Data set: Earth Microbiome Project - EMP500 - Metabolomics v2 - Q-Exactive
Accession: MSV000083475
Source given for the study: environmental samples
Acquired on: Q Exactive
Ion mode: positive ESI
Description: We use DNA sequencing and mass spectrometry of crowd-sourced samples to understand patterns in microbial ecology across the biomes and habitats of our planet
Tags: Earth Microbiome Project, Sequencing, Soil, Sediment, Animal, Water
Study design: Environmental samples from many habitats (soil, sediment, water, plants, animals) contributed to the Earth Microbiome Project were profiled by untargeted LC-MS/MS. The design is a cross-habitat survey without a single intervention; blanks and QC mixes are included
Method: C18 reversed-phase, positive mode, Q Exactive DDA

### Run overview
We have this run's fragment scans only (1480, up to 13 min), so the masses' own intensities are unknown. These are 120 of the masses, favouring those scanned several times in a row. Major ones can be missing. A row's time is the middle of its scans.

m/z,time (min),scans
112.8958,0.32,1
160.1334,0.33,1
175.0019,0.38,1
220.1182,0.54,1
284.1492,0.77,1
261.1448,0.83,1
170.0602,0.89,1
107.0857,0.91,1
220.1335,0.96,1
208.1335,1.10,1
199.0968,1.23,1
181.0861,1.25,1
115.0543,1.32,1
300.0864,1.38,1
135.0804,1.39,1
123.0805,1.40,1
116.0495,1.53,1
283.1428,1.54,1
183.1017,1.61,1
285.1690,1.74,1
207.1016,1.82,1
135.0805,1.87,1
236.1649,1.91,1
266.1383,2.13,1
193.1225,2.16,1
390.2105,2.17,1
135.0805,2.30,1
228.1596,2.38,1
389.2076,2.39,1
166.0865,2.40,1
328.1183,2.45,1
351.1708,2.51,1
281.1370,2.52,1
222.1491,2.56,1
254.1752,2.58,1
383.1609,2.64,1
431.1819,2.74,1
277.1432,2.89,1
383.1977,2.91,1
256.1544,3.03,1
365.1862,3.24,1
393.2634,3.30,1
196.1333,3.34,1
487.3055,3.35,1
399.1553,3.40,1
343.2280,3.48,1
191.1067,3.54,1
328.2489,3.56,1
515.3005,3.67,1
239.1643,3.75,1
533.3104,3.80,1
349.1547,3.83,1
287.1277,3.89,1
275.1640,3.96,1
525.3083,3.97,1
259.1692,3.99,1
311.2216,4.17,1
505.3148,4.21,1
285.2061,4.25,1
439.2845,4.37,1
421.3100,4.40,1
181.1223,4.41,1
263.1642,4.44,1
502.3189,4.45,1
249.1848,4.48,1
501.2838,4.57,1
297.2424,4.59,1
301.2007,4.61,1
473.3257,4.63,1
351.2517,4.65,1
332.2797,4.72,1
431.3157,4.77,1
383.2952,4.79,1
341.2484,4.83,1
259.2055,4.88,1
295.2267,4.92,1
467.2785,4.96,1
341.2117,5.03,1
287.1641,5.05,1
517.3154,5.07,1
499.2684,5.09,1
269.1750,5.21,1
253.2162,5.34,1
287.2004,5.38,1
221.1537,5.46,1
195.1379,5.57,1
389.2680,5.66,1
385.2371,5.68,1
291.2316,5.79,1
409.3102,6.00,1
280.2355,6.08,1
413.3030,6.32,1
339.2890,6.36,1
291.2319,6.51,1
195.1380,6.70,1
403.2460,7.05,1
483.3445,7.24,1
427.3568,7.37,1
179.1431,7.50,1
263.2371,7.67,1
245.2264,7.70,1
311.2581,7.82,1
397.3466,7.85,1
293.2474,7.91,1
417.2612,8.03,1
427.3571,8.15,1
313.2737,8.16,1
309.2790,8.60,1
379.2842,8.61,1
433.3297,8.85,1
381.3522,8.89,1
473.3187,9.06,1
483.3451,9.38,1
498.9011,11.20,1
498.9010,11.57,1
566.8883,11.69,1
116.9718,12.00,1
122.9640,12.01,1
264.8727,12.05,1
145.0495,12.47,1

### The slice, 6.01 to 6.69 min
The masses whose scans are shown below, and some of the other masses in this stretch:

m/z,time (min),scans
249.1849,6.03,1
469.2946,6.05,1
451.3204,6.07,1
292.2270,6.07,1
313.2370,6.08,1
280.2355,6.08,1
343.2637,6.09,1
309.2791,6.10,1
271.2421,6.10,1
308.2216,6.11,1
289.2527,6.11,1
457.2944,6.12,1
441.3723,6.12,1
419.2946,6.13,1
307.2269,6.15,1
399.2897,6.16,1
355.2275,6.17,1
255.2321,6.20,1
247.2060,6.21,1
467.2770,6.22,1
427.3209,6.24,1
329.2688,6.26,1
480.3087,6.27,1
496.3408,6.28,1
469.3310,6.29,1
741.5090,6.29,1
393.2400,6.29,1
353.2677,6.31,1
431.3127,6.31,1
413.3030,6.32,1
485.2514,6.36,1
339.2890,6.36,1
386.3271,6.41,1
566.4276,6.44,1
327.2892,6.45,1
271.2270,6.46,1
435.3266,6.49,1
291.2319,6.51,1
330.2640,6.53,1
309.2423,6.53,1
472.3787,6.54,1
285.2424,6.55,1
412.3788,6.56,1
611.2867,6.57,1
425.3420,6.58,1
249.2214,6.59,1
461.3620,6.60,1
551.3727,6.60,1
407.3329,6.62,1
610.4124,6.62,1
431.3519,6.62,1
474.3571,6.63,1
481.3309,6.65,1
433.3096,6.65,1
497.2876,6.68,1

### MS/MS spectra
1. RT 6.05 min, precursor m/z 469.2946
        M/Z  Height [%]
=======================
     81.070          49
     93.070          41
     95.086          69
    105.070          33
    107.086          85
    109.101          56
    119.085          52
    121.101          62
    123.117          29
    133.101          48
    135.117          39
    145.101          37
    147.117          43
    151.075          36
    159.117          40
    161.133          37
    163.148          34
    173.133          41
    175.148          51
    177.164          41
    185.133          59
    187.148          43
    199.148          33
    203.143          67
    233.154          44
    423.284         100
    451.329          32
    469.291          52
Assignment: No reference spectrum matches. No confident formula. By mass alone: 163.148 C12H19+, 119.085 C9H11+, 109.101 C8H13+, 107.086 C8H11+, 105.070 C8H9+, 95.086 C7H11+, 93.070 C7H9+, 81.070 C6H9+.

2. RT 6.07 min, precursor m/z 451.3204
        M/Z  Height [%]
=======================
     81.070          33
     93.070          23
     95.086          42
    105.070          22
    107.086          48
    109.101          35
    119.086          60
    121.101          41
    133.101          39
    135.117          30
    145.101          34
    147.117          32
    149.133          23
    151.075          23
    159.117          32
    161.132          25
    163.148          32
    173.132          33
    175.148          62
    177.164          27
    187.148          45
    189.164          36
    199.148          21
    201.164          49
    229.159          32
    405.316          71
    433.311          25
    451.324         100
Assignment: [M+H]+ of C30H42O3. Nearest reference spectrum Dysolenticin B, CC(C)=CC1C=C(C2CCC3(C)C4=CCC5C(C)(C)C(=O)CCC5(C)C4CCC23C)C(=O)O1; the fit is partial, so an isomer is as likely. (Lipids and lipid-like molecules / Prenol lipids).
Annotated peaks:
  451.324 C30H43O3+ (precursor)
  433.311 C30H41O2+ (loss of H2O)
  405.316 C29H41O+ (loss of CH2O2)
  229.159 C16H21O+
  201.164 C15H21+
  199.148 C15H19+
  189.164 C14H21+
  187.148 C14H19+
  177.164 C13H21+
  175.148 C13H19+
  163.148 C12H19+
  149.133 C11H17+
  119.086 C9H11+
  107.086 C8H11+

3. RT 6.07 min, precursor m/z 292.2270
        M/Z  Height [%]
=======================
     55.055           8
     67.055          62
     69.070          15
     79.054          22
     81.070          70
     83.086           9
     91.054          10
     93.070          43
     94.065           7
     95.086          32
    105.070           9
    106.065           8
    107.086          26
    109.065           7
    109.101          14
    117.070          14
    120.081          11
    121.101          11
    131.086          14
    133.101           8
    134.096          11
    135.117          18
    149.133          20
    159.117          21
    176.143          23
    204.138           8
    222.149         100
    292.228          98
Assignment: Composition C18H30NO2+; not identified further. Confidence 0.99.
Annotated peaks:
  292.228 C18H30NO2+ (precursor)
  222.149 C13H20NO2+ (loss of C5H10)
  204.138 C13H18NO+ (loss of C5H12O)
  176.143 C12H18N+ (loss of C6H12O2)
  149.133 C11H17+ (loss of C7H13NO2)
  134.096 C9H12N+ (loss of C9H18O2)
  120.081 C8H10N+ (loss of C10H20O2)
  117.070 C9H9+ (loss of C9H21NO2)
  109.101 C8H13+ (loss of C10H17NO2)
  109.065 C7H9O+ (loss of C11H21NO)
  107.086 C8H11+ (loss of C10H19NO2)
  106.065 C7H8N+ (loss of C11H22O2)
  105.070 C8H9+ (loss of C10H21NO2)
  95.086 C7H11+ (loss of C11H19NO2)
  94.065 C6H8N+ (loss of C12H22O2)
  93.070 C7H9+ (loss of C11H21NO2)
  91.054 C7H7+
  83.086 C6H11+
  81.070 C6H9+
  79.054 C6H7+
  69.070 C5H9+
  67.055 C5H7+
  55.055 C4H7+

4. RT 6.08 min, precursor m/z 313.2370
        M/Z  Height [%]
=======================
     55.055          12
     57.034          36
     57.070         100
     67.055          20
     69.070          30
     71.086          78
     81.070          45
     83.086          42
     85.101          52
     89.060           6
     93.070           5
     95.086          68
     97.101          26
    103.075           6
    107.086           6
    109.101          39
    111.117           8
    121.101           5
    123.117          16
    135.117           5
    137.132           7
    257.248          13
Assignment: Composition C18H33O4+; not identified further. Confidence 0.95.
Annotated peaks:
  257.248 C16H33O2+ (loss of C2O2)
  137.132 C10H17+ (loss of C8H16O4)
  111.117 C8H15+
  109.101 C8H13+
  107.086 C8H11+
  103.075 C5H11O2+
  97.101 C7H13+
  95.086 C7H11+
  93.070 C7H9+
  85.101 C6H13+
  83.086 C6H11+
  81.070 C6H9+
  71.086 C5H11+
  69.070 C5H9+
  67.055 C5H7+
  57.070 C4H9+
  57.034 C3H5O+
  55.055 C4H7+

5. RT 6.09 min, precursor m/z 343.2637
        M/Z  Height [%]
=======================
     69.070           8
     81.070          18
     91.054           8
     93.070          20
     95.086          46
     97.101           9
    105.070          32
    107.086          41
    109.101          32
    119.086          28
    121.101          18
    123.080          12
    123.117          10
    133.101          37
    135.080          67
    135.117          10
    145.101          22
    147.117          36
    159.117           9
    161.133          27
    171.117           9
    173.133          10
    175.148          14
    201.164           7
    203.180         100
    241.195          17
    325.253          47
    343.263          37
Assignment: Composition C23H35O2+; not identified further. Confidence 0.99.
Annotated peaks:
  343.263 C23H35O2+ (precursor)
  325.253 C23H33O+ (loss of H2O)
  241.195 C18H25+ (loss of C5H10O2)
  203.180 C15H23+ (loss of C8H12O2)
  201.164 C15H21+ (loss of C8H14O2)
  175.148 C13H19+ (loss of C10H16O2)
  171.117 C13H15+ (loss of C10H20O2)
  119.086 C9H11+
  109.101 C8H13+
  107.086 C8H11+
  105.070 C8H9+
  97.101 C7H13+
  95.086 C7H11+
  93.070 C7H9+
  91.054 C7H7+
  81.070 C6H9+
  69.070 C5H9+

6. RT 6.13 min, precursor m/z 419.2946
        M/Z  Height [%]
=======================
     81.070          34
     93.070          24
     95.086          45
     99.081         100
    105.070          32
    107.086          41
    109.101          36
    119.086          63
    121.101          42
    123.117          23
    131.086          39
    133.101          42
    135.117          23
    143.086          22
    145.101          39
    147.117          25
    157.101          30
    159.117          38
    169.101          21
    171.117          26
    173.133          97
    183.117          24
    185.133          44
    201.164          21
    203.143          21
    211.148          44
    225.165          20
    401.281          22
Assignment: Tentative composition C29H39O2+. Confidence 0.87.
Annotated peaks:
  225.165 C17H21+ (loss of C12H18O2)
  211.148 C16H19+
  203.143 C14H19O+
  201.164 C15H21+
  185.133 C14H17+
  183.117 C14H15+
  171.117 C13H15+
  169.101 C13H13+
  143.086 C11H11+
  119.086 C9H11+
  109.101 C8H13+
  107.086 C8H11+
  105.070 C8H9+
  99.081 C6H11O+
  95.086 C7H11+
  93.070 C7H9+
  81.070 C6H9+

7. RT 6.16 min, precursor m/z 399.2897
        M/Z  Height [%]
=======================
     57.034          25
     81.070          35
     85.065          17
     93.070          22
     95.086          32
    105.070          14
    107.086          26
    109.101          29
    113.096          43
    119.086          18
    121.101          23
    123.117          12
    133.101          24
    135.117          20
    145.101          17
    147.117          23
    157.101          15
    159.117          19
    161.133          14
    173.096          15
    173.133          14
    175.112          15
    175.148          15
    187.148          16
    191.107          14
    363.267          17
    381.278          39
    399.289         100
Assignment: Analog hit: enoxolone | CC1(C(=O)O)CCC2(C)CCC3(C)C(=CC(=O)C4C5(C)CCC(O)C(C)(C)C5CCC43C)C2C1 | [M+H-H2O]+ | delta -54.0470 | -C4H6. 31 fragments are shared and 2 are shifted. Ion formula C26H39O3+. The scaffold is a hypothesis.
Annotated peaks:
  399.289 C26H39O3+ (precursor)
  381.278 C26H37O2+ (loss of H2O)
  187.148 C14H19+
  175.148 C13H19+
  175.112 C12H15O+
  119.086 C9H11+
  109.101 C8H13+
  107.086 C8H11+
  105.070 C8H9+
  95.086 C7H11+
  93.070 C7H9+
  81.070 C6H9+

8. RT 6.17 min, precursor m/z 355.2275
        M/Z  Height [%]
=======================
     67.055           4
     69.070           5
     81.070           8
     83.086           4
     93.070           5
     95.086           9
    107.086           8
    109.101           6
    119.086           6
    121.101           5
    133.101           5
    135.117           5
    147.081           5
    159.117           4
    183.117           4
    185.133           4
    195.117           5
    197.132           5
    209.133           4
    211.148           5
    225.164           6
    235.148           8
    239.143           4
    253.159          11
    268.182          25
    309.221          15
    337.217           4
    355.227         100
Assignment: Tentative composition C23H31O3+. Confidence 0.87.
Annotated peaks:
  355.227 C23H31O3+ (precursor)
  337.217 C23H29O2+ (loss of H2O)
  309.221 C22H29O+ (loss of CH2O2)
  268.182 C19H24O+•
  253.159 C18H21O+ (loss of C5H10O2)
  239.143 C17H19O+ (loss of C6H12O2)
  235.148 C18H19+ (loss of C5H12O3)
  225.164 C17H21+ (loss of C6H10O3)
  211.148 C16H19+ (loss of C7H12O3)
  209.133 C16H17+ (loss of C7H14O3)
  197.132 C15H17+ (loss of C8H14O3)
  195.117 C15H15+ (loss of C8H16O3)
  185.133 C14H17+ (loss of C9H14O3)
  183.117 C14H15+ (loss of C9H16O3)
  147.081 C10H11O+
  119.086 C9H11+
  109.101 C8H13+
  107.086 C8H11+
  95.086 C7H11+
  93.070 C7H9+
  83.086 C6H11+
  81.070 C6H9+
  69.070 C5H9+
  67.055 C5H7+

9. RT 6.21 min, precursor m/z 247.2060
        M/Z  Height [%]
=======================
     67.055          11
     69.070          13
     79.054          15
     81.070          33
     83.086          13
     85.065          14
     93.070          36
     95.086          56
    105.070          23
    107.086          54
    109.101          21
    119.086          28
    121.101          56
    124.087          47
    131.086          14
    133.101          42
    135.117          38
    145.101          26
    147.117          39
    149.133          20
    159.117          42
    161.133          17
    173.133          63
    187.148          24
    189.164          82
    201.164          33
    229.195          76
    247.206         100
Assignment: Composition C17H27O+; not identified further. Confidence 1.00.
Annotated peaks:
  247.206 C17H27O+ (precursor)
  229.195 C17H25+ (loss of H2O)
  201.164 C15H21+ (loss of C2H6O)
  189.164 C14H21+ (loss of C3H6O)
  187.148 C14H19+ (loss of C3H8O)
  149.133 C11H17+ (loss of C6H10O)
  119.086 C9H11+ (loss of C8H16O)
  109.101 C8H13+ (loss of C9H14O)
  107.086 C8H11+ (loss of C9H16O)
  105.070 C8H9+ (loss of C9H18O)
  95.086 C7H11+ (loss of C10H16O)
  93.070 C7H9+ (loss of C10H18O)
  85.065 C5H9O+ (loss of C12H18)
  83.086 C6H11+ (loss of C11H16O)
  81.070 C6H9+ (loss of C11H18O)
  79.054 C6H7+ (loss of C11H20O)
  69.070 C5H9+ (loss of C12H18O)
  67.055 C5H7+ (loss of C12H20O)

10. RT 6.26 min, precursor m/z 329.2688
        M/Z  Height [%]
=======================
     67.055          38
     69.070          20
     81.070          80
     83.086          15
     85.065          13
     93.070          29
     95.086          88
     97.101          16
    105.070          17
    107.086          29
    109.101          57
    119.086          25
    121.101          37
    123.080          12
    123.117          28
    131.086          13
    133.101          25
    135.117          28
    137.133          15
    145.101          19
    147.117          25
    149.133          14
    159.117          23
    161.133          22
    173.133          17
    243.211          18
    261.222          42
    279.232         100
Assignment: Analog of 8-hydroxy-8-(3-octyloxiran-2-yl)octanoic acid (CCCCCCCCC1OC1C(O)CCCCCCC(=O)O); mass difference +14.0157, +CH2. 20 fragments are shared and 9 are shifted. Likely C19H36O4, observed as [M+H]+. Treat the relationship as a lead only.
Annotated peaks:
  279.232 C18H31O2+
  261.222 C18H29O+
  243.211 C18H27+
  149.133 C11H17+
  137.133 C10H17+ (loss of C9H20O4)
  119.086 C9H11+
  109.101 C8H13+
  107.086 C8H11+
  105.070 C8H9+
  97.101 C7H13+
  95.086 C7H11+
  93.070 C7H9+
  85.065 C5H9O+
  83.086 C6H11+
  81.070 C6H9+

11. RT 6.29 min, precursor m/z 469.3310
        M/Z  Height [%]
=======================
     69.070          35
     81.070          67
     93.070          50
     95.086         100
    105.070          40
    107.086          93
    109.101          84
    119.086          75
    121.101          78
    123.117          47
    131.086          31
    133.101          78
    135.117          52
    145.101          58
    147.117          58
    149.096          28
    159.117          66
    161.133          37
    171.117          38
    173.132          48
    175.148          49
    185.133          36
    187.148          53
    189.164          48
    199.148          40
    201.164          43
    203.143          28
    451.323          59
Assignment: [M+H]+ of C30H44O4; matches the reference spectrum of C12CCC3(C)C(C(=O)CC4=C5CC(C)(C(=O)O)CCC5(C)CCC43C)C1(C)CCC(=O)C2(C)C.
Annotated peaks:
  199.148 C15H19+
  189.164 C14H21+
  187.148 C14H19+
  175.148 C13H19+
  171.117 C13H15+
  149.096 C10H13O+
  119.086 C9H11+
  109.101 C8H13+
  107.086 C8H11+
  105.070 C8H9+
  95.086 C7H11+
  93.070 C7H9+
  81.070 C6H9+
  69.070 C5H9+

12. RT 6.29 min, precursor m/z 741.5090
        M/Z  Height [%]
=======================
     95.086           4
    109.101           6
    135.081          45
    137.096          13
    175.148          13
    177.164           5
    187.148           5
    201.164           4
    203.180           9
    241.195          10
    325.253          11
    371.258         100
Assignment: [2M+H]+ of C24H34O3, probably 3-oxochola-4,6-dien-24-oate, CC(CCC(=O)O)C1CCC2C3C=CC4=CC(=O)CCC4(C)C3CCC12C. This ion alone may not settle the call. Confidence 0.72.
Annotated peaks:
  371.258 C24H35O3+
  325.253 C23H33O+ (*CCC(C)C1CCC2C3C=CC4=CC(=O)CCC4(C)C3CCC12C)
  241.195 C18H25+
  203.180 C15H23+
  201.164 C15H21+
  187.148 C14H19+
  177.164 C13H21+
  175.148 C13H19+
  137.096 C9H13O+
  109.101 C8H13+
  95.086 C7H11+

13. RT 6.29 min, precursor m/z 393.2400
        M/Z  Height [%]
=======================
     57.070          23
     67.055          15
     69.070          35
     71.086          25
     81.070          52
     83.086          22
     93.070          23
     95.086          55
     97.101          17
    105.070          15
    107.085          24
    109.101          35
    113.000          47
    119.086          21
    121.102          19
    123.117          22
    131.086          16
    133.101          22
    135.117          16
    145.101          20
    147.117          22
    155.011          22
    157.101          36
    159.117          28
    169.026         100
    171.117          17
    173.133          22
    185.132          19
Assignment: Appears at about the same time as scan 12, and the two masses fit one molecule, C24H34O3, as [2M+H]+ there and [M+Na]+ here. So this ion is probably C24H34NaO3+.
Annotated peaks:
  185.132 C14H17+
  171.117 C13H15+
  169.026 C9H6NaO2+
  119.086 C9H11+
  109.101 C8H13+
  107.085 C8H11+
  105.070 C8H9+
  97.101 C7H13+
  95.086 C7H11+
  93.070 C7H9+
  83.086 C6H11+
  81.070 C6H9+
  71.086 C5H11+
  69.070 C5H9+
  67.055 C5H7+
  57.070 C4H9+

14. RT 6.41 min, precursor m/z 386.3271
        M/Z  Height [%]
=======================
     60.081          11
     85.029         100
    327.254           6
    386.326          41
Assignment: acylcarnitine; CAR 15:0; C22H43NO4; [M+H]+.
Annotated peaks:
  386.326 C22H44NO4+ (precursor)
  327.254 C19H35O4+ (loss of C3H9N)
  85.029 C4H5O2+
  60.081 C3H10N+

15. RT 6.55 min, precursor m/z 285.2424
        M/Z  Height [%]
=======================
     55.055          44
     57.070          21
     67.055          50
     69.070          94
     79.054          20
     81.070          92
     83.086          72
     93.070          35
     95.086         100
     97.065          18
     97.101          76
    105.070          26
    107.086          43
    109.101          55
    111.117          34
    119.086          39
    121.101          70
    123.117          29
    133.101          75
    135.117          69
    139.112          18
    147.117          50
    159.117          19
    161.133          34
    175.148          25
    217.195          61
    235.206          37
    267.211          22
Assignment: Composition C17H33O3+; not identified further. Confidence 1.00. Likely class: Fatty Acyls.
Annotated peaks:
  235.206 C16H27O+
  217.195 C16H25+
  139.112 C9H15O+ (loss of C8H18O2)
  119.086 C9H11+
  111.117 C8H15+ (loss of C9H18O3)
  109.101 C8H13+ (loss of C9H20O3)
  107.086 C8H11+
  105.070 C8H9+
  97.101 C7H13+ (loss of C10H20O3)
  97.065 C6H9O+ (loss of C11H24O2)
  95.086 C7H11+ (loss of C10H22O3)
  93.070 C7H9+
  83.086 C6H11+
  81.070 C6H9+
  79.054 C6H7+
  69.070 C5H9+
  67.055 C5H7+
  57.070 C4H9+
  55.055 C4H7+

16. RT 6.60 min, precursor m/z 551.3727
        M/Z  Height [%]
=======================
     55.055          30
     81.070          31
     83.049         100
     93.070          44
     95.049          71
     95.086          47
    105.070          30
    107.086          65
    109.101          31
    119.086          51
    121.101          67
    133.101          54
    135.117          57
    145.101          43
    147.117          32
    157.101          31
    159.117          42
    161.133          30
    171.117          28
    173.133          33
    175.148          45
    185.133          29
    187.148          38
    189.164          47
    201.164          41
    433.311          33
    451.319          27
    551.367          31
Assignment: Tentative composition C35H51O5+. Confidence 0.89. Likely class: Prenol lipids.
Annotated peaks:
  451.319 C30H43O3+ (loss of C5H8O2)
  433.311 C30H41O2+ (loss of C5H10O3)
  201.164 C15H21+
  189.164 C14H21+
  187.148 C14H19+
  185.133 C14H17+
  175.148 C13H19+
  171.117 C13H15+
  119.086 C9H11+
  109.101 C8H13+
  107.086 C8H11+
  105.070 C8H9+
  95.086 C7H11+
  95.049 C6H7O+
  93.070 C7H9+
  83.049 C5H7O+
  81.070 C6H9+
  55.055 C4H7+

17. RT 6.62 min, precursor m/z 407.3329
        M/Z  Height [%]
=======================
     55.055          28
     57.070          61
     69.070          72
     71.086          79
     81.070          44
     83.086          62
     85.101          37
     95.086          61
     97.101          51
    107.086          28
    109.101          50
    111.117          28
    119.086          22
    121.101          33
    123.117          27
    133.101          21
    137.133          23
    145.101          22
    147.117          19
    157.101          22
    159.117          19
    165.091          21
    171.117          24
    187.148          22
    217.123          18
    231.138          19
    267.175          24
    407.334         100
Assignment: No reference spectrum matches. No confident formula. By mass alone: 171.117 C13H15+, 137.133 C10H17+, 119.086 C9H11+, 111.117 C8H15+, 109.101 C8H13+, 107.086 C8H11+, 97.101 C7H13+, 95.086 C7H11+, 85.101 C6H13+, 83.086 C6H11+, 81.070 C6H9+, 71.086 C5H11+, 69.070 C5H9+, 57.070 C4H9+, 55.055 C4H7+.

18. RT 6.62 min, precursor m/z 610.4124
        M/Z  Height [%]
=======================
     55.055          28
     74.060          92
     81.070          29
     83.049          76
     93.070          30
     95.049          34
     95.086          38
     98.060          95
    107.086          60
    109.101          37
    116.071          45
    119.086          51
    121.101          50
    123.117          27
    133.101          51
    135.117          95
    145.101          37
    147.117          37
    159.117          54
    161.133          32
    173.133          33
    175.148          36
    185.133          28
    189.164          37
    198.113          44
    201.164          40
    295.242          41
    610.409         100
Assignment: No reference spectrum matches. Formula candidates: C37H56NO6+ 0.15. By mass alone: 119.086 C9H11+, 116.071 C5H10NO2+, 109.101 C8H13+, 107.086 C8H11+, 98.060 C5H8NO+, 95.086 C7H11+, 95.049 C6H7O+, 93.070 C7H9+, 83.049 C5H7O+, 81.070 C6H9+, 74.060 C3H8NO+, 55.055 C4H7+.

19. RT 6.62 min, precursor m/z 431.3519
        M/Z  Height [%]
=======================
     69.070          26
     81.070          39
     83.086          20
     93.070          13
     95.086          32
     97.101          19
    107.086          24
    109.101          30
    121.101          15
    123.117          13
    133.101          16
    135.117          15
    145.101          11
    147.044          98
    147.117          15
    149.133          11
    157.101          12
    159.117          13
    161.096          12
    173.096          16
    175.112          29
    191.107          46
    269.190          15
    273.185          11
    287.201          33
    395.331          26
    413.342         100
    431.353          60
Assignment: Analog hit: cholestan-6-oxo-3,5-diol (LMST01010126) | CC(C)CCCC(C)C1CCC2C3CC(=O)C4(O)CC(O)CCC4(C)C3CCC12C | [M+H-H2O]+ | delta +30.0106 | +CH2O. 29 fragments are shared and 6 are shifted. Ion formula C28H47O3+. The scaffold is a hypothesis.
Annotated peaks:
  431.353 C28H47O3+ (precursor)
  413.342 C28H45O2+ (loss of H2O)
  395.331 C28H43O+ (loss of 2 H2O)
  287.201 C19H27O2+ (loss of C9H20O)
  175.112 C12H15O+
  173.096 C12H13O+
  161.096 C11H13O+
  149.133 C11H17+
  109.101 C8H13+
  107.086 C8H11+
  97.101 C7H13+
  95.086 C7H11+
  93.070 C7H9+
  83.086 C6H11+
  81.070 C6H9+
  69.070 C5H9+

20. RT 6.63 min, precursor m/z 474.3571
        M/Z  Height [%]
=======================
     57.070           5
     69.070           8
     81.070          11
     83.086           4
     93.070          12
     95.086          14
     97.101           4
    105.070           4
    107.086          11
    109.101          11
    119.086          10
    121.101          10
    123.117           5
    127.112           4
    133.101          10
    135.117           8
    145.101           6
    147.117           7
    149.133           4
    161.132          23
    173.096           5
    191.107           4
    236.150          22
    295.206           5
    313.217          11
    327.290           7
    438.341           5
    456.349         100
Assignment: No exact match. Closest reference: ChenoDeoxyCholic acid, CC(CCC(=O)O)C1CCC2C3C(O)CC4CC(O)CCC4(C)C3CCC12C ([M+H-H2O]+ 375.2894), shifted by +99.0684 (+C5H9NO). 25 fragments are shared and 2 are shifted. That gives C29H48NO4+. The formula is firmer than the structure.
Annotated peaks:
  456.349 C29H46NO3+ (loss of H2O)
  149.133 C11H17+
  119.086 C9H11+
  109.101 C8H13+
  107.086 C8H11+
  105.070 C8H9+
  95.086 C7H11+
  93.070 C7H9+
  83.086 C6H11+
  81.070 C6H9+
  69.070 C5H9+

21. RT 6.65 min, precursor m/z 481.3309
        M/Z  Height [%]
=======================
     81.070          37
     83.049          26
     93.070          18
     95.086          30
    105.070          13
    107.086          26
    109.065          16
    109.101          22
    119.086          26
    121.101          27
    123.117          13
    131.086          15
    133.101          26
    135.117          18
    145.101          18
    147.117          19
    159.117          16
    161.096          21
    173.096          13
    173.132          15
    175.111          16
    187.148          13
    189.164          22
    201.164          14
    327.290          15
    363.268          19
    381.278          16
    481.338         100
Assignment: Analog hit: enoxolone | CC1(C(=O)O)CCC2(C)CCC3(C)C(=CC(=O)C4C5(C)CCC(O)C(C)(C)C5CCC43C)C2C1 | [M+H-H2O]+ | delta +27.9949 | +CO. (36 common, 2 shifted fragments) That gives C31H45O4+. The link is tentative.
Annotated peaks:
  201.164 C15H21+
  189.164 C14H21+
  187.148 C14H19+
  175.111 C12H15O+
  173.096 C12H13O+
  161.096 C11H13O+
  119.086 C9H11+
  109.101 C8H13+
  109.065 C7H9O+
  107.086 C8H11+
  105.070 C8H9+
  95.086 C7H11+
  93.070 C7H9+
  83.049 C5H7O+
  81.070 C6H9+

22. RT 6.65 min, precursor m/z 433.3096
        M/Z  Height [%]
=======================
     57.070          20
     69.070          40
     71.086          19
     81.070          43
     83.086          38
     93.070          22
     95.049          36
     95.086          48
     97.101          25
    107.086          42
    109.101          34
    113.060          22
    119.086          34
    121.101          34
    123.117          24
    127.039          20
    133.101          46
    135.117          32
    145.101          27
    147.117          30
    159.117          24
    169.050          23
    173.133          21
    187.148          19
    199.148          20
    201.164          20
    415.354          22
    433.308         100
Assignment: Composition C30H41O2+; not identified further. Confidence 0.99.
Annotated peaks:
  433.308 C30H41O2+ (precursor)
  201.164 C15H21+
  199.148 C15H19+
  187.148 C14H19+
  119.086 C9H11+
  113.060 C6H9O2+
  109.101 C8H13+
  107.086 C8H11+
  97.101 C7H13+
  95.086 C7H11+
  95.049 C6H7O+
  93.070 C7H9+
  83.086 C6H11+
  81.070 C6H9+
  71.086 C5H11+
  69.070 C5H9+
  57.070 C4H9+

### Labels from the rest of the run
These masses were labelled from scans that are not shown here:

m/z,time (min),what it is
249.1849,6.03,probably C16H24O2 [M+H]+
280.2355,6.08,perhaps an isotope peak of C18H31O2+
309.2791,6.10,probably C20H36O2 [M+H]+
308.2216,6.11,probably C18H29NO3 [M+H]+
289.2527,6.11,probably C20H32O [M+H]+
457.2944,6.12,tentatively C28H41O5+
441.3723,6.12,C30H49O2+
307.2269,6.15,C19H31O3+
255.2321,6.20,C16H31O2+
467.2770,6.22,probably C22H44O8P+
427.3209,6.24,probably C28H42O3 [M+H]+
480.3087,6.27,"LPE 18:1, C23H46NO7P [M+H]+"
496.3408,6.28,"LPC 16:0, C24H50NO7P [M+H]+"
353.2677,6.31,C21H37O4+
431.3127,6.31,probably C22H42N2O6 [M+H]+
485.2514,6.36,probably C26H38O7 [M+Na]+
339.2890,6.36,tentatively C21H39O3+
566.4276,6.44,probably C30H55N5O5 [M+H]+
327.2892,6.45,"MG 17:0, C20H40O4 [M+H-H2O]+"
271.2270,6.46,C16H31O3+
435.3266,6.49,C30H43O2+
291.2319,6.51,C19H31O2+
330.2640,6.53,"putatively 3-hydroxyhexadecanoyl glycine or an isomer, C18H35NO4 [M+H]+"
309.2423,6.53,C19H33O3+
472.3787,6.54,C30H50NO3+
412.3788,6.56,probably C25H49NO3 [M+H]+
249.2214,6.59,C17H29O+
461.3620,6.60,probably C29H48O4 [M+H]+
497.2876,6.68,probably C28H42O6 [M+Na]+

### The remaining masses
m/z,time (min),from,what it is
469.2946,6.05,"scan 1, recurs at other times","unknown (perhaps background, or a peak's tail)"
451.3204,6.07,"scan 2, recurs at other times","tentatively Dysolenticin B or an isomer, C30H42O3 [M+H]+ (perhaps background, or a peak's tail)"
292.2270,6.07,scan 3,C18H30NO2+
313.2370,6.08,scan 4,C18H33O4+
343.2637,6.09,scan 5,C23H35O2+
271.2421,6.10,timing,probably [M+H-H2O]+ of the molecule that gives 289.2527 (C20H32O)
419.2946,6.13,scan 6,tentatively C29H39O2+
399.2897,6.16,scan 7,C26H39O3+
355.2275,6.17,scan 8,tentatively C23H31O3+
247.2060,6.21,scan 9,C17H27O+
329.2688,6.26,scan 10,probably C19H36O4 [M+H]+
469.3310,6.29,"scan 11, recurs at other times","putatively CC1(C(=O)O)CCC2(C)CCC3(C)C(=C2C1)CC(=O)C1C2(C)CCC(=O)C(C)(C)C2CCC13C, C30H44O4 [M+H]+ (perhaps background, or a peak's tail)"
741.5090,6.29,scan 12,"likely 3-oxochola-4,6-dien-24-oate, C24H34O3 [2M+H]+"
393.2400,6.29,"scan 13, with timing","probably [M+Na]+ of the molecule that gives 741.5090 (likely 3-oxochola-4,6-dien-24-oate)"
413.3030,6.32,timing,probably [M+H-H2O]+ of the molecule that gives 431.3127 (C22H42N2O6)
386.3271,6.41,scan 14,"CAR 15:0, C22H43NO4 [M+H]+"
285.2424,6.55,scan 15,C17H33O3+
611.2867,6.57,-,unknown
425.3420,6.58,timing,probably [M+H-2H2O]+ of the molecule that gives 461.3620 (C29H48O4)
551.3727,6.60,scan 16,tentatively C35H51O5+
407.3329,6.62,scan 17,unknown
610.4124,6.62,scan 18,unknown
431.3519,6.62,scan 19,C28H47O3+
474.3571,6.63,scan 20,C29H48NO4+
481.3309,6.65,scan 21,C31H45O4+
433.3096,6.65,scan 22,C30H41O2+

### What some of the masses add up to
- At 6.11 min, 2 masses probably come from one molecule, C20H32O: 289.2527 [M+H]+ and 271.2421 [M+H-H2O]+.
- At 6.29 min, 2 masses probably come from one molecule, likely 3-oxochola-4,6-dien-24-oate (C24H34O3): 741.5090 [2M+H]+ and 393.2400 [M+Na]+.
- At 6.31 min, 2 masses probably come from one molecule, C22H42N2O6: 431.3127 [M+H]+ and 413.3030 [M+H-H2O]+.
- At 6.60 min, 2 masses probably come from one molecule, C29H48O4: 461.3620 [M+H]+ and 425.3420 [M+H-2H2O]+.